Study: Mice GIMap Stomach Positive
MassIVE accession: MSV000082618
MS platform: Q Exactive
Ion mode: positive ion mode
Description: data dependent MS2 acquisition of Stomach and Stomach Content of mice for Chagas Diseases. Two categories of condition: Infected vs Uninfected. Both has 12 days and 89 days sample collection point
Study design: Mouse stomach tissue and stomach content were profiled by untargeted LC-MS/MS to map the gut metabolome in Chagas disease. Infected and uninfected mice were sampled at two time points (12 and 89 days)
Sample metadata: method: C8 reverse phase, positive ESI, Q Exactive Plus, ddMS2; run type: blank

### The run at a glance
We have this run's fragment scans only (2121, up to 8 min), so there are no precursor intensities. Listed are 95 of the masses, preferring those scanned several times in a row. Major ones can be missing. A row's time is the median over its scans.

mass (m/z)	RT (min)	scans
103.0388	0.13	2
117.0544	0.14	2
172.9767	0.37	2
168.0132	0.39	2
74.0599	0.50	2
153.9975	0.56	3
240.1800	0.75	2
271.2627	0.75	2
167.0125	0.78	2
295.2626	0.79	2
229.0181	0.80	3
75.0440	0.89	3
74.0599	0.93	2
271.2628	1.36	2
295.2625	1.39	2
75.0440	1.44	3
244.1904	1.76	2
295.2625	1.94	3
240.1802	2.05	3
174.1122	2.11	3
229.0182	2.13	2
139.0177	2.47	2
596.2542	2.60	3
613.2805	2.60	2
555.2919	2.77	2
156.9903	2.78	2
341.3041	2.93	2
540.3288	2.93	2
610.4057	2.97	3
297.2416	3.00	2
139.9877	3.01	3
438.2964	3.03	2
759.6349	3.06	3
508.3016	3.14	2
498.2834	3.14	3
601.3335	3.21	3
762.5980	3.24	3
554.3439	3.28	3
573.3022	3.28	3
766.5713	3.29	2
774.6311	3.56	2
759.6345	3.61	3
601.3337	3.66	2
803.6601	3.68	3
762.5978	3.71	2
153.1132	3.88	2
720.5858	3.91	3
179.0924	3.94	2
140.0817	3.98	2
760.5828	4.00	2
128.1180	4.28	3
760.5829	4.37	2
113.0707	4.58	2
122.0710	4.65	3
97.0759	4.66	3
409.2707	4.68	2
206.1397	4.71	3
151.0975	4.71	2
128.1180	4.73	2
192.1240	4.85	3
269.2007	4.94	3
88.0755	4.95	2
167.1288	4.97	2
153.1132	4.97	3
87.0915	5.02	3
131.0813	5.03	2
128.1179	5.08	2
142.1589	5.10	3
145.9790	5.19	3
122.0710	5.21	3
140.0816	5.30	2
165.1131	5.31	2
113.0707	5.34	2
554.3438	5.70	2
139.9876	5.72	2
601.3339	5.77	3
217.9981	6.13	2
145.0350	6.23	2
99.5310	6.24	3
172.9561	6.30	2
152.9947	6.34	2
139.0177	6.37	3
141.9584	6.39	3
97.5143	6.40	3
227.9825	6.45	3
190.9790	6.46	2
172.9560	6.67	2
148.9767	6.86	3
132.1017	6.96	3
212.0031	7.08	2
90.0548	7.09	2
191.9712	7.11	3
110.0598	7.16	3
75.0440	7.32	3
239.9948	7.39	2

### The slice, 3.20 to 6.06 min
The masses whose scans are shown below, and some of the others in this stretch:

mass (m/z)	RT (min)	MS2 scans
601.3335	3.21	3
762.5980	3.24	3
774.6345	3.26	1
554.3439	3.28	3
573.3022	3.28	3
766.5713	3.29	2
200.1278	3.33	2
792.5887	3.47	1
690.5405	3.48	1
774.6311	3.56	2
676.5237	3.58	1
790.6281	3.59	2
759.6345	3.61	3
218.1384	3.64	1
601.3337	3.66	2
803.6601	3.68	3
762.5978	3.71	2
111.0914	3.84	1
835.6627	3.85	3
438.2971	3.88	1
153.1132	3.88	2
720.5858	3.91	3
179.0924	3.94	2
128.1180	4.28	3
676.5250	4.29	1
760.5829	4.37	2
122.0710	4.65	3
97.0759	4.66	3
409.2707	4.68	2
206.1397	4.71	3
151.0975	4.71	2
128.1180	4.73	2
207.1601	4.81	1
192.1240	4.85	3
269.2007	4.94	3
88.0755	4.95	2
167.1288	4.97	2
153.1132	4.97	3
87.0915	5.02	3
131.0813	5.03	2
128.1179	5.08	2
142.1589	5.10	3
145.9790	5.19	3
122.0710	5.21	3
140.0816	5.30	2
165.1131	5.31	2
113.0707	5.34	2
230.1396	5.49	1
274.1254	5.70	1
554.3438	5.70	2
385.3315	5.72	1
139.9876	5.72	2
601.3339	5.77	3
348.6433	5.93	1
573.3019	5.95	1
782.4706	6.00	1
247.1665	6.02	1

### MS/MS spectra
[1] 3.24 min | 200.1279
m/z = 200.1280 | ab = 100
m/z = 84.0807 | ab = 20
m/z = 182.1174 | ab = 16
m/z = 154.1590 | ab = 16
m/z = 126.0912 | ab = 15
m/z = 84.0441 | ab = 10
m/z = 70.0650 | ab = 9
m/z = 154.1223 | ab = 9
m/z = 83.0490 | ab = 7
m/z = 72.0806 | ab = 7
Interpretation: Composition C10H18NO3+; not identified further.
Peak assignments:
- 200.1280 = C10H18NO3+ (precursor)
- 182.1174 = C10H16NO2+ (H2O lost)
- 154.1223 = C9H16NO+ (CH2O2 lost)
- 126.0912 = C7H12NO+ (C3H6O2 lost)
- 84.0807 = C5H10N+ (C5H8O3 lost)
- 84.0441 = C4H6NO+ (C6H12O2 lost)
- 83.0490 = C5H7O+ (C5H11NO2 lost)
- 72.0806 = C4H10N+ (C6H8O3 lost)
- 70.0650 = C4H8N+ (C6H10O3 lost)

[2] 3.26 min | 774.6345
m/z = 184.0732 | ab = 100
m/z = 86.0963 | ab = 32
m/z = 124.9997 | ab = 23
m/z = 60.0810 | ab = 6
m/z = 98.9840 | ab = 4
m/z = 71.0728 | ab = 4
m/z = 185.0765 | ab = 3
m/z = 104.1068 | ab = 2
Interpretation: [M+H]+ of PC O-36:1, C44H88NO7P (rule-based lipid annotation).
Peak assignments:
- 184.0732 = C5H15NO4P+
- 124.9997 = C2H6O4P+
- 86.0963 = C5H12N+
- 60.0810 = C3H10N+

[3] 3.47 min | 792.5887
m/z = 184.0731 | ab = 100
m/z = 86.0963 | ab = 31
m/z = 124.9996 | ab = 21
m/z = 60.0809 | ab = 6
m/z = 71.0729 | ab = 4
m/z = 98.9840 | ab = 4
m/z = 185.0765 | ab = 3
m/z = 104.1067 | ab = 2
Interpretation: Level 3: PC O-38:6 | C46H82NO7P | [M+H]+.
Peak assignments:
- 184.0731 = C5H15NO4P+
- 124.9996 = C2H6O4P+
- 86.0963 = C5H12N+
- 60.0809 = C3H10N+

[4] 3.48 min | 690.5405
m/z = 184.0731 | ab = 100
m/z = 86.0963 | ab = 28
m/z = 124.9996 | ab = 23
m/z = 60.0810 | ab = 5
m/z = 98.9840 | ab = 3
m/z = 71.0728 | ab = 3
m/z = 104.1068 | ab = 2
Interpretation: [M+H]+ of PC O-30:1, C38H76NO7P (rule-based lipid annotation).
Peak assignments:
- 184.0731 = C5H15NO4P+
- 124.9996 = C2H6O4P+
- 86.0963 = C5H12N+
- 60.0810 = C3H10N+

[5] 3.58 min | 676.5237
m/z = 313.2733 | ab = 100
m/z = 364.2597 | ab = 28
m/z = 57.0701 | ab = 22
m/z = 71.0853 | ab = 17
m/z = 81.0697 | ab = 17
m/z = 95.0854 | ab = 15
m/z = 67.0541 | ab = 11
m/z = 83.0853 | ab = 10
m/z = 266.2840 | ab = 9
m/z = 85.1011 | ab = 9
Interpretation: Likely formula C37H74NO7P ([M+H]+, ion C37H75NO7P+). Likely class: Glycerophospholipids.
Peak assignments:
- 364.2597 = C18H39NO4P+
- 313.2733 = C19H37O3+
- 266.2840 = C18H36N+
- 95.0854 = C7H11+
- 85.1011 = C6H13+
- 83.0853 = C6H11+
- 81.0697 = C6H9+
- 71.0853 = C5H11+
- 67.0541 = C5H7+
- 57.0701 = C4H9+

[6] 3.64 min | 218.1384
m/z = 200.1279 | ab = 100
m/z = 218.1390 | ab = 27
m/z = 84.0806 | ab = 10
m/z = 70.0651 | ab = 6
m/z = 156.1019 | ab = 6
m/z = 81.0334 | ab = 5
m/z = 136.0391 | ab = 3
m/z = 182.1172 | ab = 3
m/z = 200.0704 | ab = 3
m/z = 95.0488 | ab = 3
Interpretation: Composition C10H20NO4+; not identified further.
Peak assignments:
- 218.1390 = C10H20NO4+ (precursor)
- 200.1279 = C10H18NO3+ (H2O lost)
- 156.1019 = C8H14NO2+ (C2H6O2 lost)
- 84.0806 = C5H10N+ (C5H10O4 lost)
- 81.0334 = C5H5O+
- 70.0651 = C4H8N+ (C6H12O4 lost)

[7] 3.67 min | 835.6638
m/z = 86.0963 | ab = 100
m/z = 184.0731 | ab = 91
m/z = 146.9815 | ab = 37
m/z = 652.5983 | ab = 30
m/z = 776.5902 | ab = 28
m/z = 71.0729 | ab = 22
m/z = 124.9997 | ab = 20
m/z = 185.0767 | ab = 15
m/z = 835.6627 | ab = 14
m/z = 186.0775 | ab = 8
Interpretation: Composition C47H93N2NaO6P+; not identified further. Likely class: Sphingolipids.
Peak assignments:
- 835.6627 = C47H93N2NaO6P+ (precursor)
- 776.5902 = C44H84NNaO6P+ (C3H9N lost)
- 652.5983 = C42H79NNaO2+ (C5H14NO4P lost)
- 146.9815 = C2H5NaO4P+
- 86.0963 = C5H12N+

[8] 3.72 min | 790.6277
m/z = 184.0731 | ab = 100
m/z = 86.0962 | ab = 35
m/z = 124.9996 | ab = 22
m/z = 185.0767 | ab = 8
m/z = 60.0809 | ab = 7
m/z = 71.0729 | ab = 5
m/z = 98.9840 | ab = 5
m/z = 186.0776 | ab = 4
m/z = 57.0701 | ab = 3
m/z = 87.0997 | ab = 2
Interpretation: phosphatidylcholine; PC 36:0; C44H88NO8P; [M+H]+. Only the total of carbons and double bonds is known.
Peak assignments:
- 184.0731 = C5H15NO4P+
- 124.9996 = C2H6O4P+
- 98.9840 = H4O4P+
- 86.0962 = C5H12N+
- 60.0809 = C3H10N+

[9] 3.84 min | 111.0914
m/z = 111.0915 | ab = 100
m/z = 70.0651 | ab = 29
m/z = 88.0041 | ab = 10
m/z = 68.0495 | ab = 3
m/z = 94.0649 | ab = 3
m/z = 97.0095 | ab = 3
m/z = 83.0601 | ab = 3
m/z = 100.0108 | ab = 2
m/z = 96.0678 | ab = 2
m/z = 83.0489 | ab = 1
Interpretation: Composition C6H11N2+; not identified further.
Peak assignments:
- 111.0915 = C6H11N2+ (precursor)
- 94.0649 = C6H8N+ (NH3 lost)
- 83.0601 = C4H7N2+ (C2H4 lost)
- 70.0651 = C4H8N+ (C2H3N lost)
- 68.0495 = C4H6N+ (C2H5N lost)

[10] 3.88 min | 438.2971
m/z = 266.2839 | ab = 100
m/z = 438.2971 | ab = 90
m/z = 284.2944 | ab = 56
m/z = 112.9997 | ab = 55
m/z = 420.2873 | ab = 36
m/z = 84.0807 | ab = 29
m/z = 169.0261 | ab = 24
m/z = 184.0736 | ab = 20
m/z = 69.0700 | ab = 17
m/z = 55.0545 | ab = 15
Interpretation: Composition C21H45NO6P+; not identified further.
Peak assignments:
- 438.2971 = C21H45NO6P+ (precursor)
- 420.2873 = C21H43NO5P+ (H2O lost)
- 284.2944 = C18H38NO+ (C3H7O5P lost)
- 266.2839 = C18H36N+ (C3H9O6P lost)
- 184.0736 = C5H15NO4P+
- 169.0261 = C4H10O5P+
- 112.9997 = CH6O4P+
- 84.0807 = C5H10N+
- 69.0700 = C5H9+
- 55.0545 = C4H7+

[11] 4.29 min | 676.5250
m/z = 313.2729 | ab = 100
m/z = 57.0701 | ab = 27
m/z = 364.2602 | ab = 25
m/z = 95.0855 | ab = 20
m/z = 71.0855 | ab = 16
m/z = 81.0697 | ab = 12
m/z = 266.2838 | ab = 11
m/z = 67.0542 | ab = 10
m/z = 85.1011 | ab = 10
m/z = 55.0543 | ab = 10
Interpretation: Likely formula C37H74NO7P ([M+H]+, ion C37H75NO7P+). Likely class: Glycerophospholipids.
Peak assignments:
- 364.2602 = C18H39NO4P+
- 313.2729 = C19H37O3+
- 266.2838 = C18H36N+
- 95.0855 = C7H11+
- 85.1011 = C6H13+
- 81.0697 = C6H9+
- 71.0855 = C5H11+
- 67.0542 = C5H7+
- 57.0701 = C4H9+
- 55.0543 = C4H7+

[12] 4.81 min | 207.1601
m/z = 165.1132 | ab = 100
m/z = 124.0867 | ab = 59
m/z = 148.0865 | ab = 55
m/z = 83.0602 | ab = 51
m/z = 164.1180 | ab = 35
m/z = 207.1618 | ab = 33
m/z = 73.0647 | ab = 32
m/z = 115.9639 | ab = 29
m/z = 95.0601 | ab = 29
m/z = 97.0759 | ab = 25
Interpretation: Likely formula C11H18N4 ([M+H]+, ion C11H19N4+).
Peak assignments:
- 207.1618 = C11H19N4+ (precursor)
- 165.1132 = C8H13N4+ (C3H6 lost)
- 164.1180 = C9H14N3+ (C2H5N lost)
- 148.0865 = C8H10N3+ (C3H9N lost)
- 124.0867 = C6H10N3+ (C5H9N lost)
- 97.0759 = C5H9N2+ (C6H10N2 lost)
- 95.0601 = C5H7N2+ (C6H12N2 lost)
- 83.0602 = C4H7N2+ (C7H12N2 lost)

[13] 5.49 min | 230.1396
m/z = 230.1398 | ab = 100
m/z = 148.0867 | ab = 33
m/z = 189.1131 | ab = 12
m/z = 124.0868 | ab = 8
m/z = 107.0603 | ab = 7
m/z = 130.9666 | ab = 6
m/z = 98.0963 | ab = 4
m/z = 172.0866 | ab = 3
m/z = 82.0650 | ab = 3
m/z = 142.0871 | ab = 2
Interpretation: Composition C12H16N5+; not identified further. Likely class: Diazines.
Peak assignments:
- 230.1398 = C12H16N5+ (precursor)
- 189.1131 = C10H13N4+ (C2H3N lost)
- 172.0866 = C10H10N3+ (C2H6N2 lost)
- 148.0867 = C8H10N3+ (C4H6N2 lost)
- 124.0868 = C6H10N3+ (C6H6N2 lost)
- 107.0603 = C6H7N2+ (C6H9N3 lost)
- 98.0963 = C6H12N+ (C6H4N4 lost)
- 82.0650 = C5H8N+ (C7H8N4 lost)

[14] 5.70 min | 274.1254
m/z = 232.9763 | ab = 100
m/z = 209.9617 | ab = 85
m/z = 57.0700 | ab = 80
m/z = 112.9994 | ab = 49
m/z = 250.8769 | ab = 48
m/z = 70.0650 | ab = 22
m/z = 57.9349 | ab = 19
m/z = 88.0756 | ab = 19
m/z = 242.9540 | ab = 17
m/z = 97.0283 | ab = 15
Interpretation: Small ions: 88.0756 C4H10NO+, 70.0650 C4H8N+, 57.0700 C4H9+. Commonly read as 70.0650 (proline immonium), though other structures fit.

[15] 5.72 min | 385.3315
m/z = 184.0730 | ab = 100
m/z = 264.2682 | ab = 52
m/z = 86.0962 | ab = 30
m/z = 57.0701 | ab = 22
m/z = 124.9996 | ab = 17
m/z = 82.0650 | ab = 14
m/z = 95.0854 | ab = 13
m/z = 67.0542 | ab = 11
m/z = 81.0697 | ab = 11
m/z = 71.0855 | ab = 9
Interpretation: Small ions: 95.0854 C7H11+, 86.0962 C5H12N+, 82.0650 C5H8N+, 81.0697 C6H9+, 71.0855 C5H11+, 67.0542 C5H7+, 57.0701 C4H9+.

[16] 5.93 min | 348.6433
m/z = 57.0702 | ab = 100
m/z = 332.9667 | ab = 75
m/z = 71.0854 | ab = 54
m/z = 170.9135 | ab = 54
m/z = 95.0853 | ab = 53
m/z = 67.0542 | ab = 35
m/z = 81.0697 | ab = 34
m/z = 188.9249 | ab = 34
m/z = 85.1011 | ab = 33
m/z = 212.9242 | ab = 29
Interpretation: Small ions: 95.0853 C7H11+, 85.1011 C6H13+, 81.0697 C6H9+, 71.0854 C5H11+, 67.0542 C5H7+, 57.0702 C4H9+.

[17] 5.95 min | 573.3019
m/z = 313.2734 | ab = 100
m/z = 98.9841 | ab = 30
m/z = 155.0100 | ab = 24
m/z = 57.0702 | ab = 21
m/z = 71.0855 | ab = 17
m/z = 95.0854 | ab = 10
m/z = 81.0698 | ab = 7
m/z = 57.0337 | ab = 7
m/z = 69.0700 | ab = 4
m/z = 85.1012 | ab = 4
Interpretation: Lipid LPI 16:0 (C25H49O12P, [M+H]+); chains and positions are not fixed.
Peak assignments:
- 313.2734 = C19H37O3+
- 155.0100 = C3H8O5P+
- 98.9841 = H4O4P+
- 95.0854 = C7H11+
- 81.0698 = C6H9+
- 71.0855 = C5H11+
- 57.0702 = C4H9+
- 57.0337 = C3H5O+

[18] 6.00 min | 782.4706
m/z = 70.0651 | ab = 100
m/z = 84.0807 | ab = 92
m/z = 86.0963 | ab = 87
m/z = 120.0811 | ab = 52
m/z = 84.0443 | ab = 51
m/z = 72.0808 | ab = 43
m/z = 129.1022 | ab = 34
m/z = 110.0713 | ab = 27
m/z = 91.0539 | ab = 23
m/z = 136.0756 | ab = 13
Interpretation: Small ions: 136.0756 C8H10NO+, 129.1022 C6H13N2O+, 120.0811 C8H10N+, 110.0713 C5H8N3+, 91.0539 C7H7+, 86.0963 C5H12N+, 84.0807 C5H10N+, 84.0443 C4H6NO+, 72.0808 C4H10N+, 70.0651 C4H8N+. Commonly read as 120.0811 (phenylalanine immonium), 110.0713 (histidine immonium), 91.0539 (benzyl or tropylium), though other structures fit.

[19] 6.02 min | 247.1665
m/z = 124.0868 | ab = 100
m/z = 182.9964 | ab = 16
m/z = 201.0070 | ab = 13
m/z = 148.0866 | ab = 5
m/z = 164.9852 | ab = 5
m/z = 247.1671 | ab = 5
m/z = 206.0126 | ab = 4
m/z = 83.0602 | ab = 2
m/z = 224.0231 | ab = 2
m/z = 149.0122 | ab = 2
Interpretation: Composition C12H19N6+; not identified further.
Peak assignments:
- 247.1671 = C12H19N6+ (precursor)
- 148.0866 = C8H10N3+ (C4H9N3 lost)
- 124.0868 = C6H10N3+ (C6H9N3 lost)

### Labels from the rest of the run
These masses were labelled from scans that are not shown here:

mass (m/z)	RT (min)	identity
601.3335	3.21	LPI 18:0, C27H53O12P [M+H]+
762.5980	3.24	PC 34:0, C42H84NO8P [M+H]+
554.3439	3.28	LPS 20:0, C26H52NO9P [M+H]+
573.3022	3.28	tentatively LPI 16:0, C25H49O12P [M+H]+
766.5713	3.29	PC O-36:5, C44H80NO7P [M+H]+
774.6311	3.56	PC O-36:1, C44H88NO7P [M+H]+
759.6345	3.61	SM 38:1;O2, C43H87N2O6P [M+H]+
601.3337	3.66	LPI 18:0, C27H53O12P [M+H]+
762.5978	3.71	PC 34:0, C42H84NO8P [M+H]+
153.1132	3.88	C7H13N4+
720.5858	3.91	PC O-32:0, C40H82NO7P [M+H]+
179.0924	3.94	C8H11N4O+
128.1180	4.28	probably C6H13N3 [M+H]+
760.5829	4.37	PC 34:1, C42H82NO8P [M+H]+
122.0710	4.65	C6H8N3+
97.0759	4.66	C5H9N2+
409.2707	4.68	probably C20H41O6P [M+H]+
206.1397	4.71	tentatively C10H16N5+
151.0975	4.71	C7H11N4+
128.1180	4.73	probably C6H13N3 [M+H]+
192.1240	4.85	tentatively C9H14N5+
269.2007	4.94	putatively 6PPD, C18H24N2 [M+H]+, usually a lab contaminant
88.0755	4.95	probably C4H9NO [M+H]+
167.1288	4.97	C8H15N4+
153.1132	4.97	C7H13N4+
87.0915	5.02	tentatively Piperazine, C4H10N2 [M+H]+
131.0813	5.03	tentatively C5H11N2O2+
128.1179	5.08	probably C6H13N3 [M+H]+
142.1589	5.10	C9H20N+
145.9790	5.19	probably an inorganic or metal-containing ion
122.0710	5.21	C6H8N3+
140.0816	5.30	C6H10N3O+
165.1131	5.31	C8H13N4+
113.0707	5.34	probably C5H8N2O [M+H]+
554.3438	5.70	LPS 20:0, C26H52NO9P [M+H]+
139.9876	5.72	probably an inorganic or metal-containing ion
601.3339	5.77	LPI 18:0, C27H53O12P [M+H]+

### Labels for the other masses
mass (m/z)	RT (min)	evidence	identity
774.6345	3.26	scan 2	PC O-36:1, C44H88NO7P [M+H]+
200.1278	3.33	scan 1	C10H18NO3+
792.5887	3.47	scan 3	PC O-38:6, C46H82NO7P [M+H]+
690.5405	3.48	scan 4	PC O-30:1, C38H76NO7P [M+H]+
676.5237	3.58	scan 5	probably C37H74NO7P [M+H]+
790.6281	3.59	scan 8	PC 36:0, C44H88NO8P [M+H]+
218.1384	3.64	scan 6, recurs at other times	C10H20NO4+ (perhaps background, or a peak's tail)
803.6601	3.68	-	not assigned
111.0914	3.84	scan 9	C6H11N2+
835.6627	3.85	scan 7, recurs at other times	C47H93N2NaO6P+ (perhaps background, or a peak's tail)
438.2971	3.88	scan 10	C21H45NO6P+
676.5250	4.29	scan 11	probably C37H74NO7P [M+H]+
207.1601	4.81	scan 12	probably C11H18N4 [M+H]+
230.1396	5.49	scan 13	C12H16N5+
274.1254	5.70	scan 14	not assigned
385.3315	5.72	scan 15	not assigned
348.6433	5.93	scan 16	not assigned
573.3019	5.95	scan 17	LPI 16:0, C25H49O12P [M+H]+
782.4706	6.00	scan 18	not assigned
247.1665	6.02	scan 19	C12H19N6+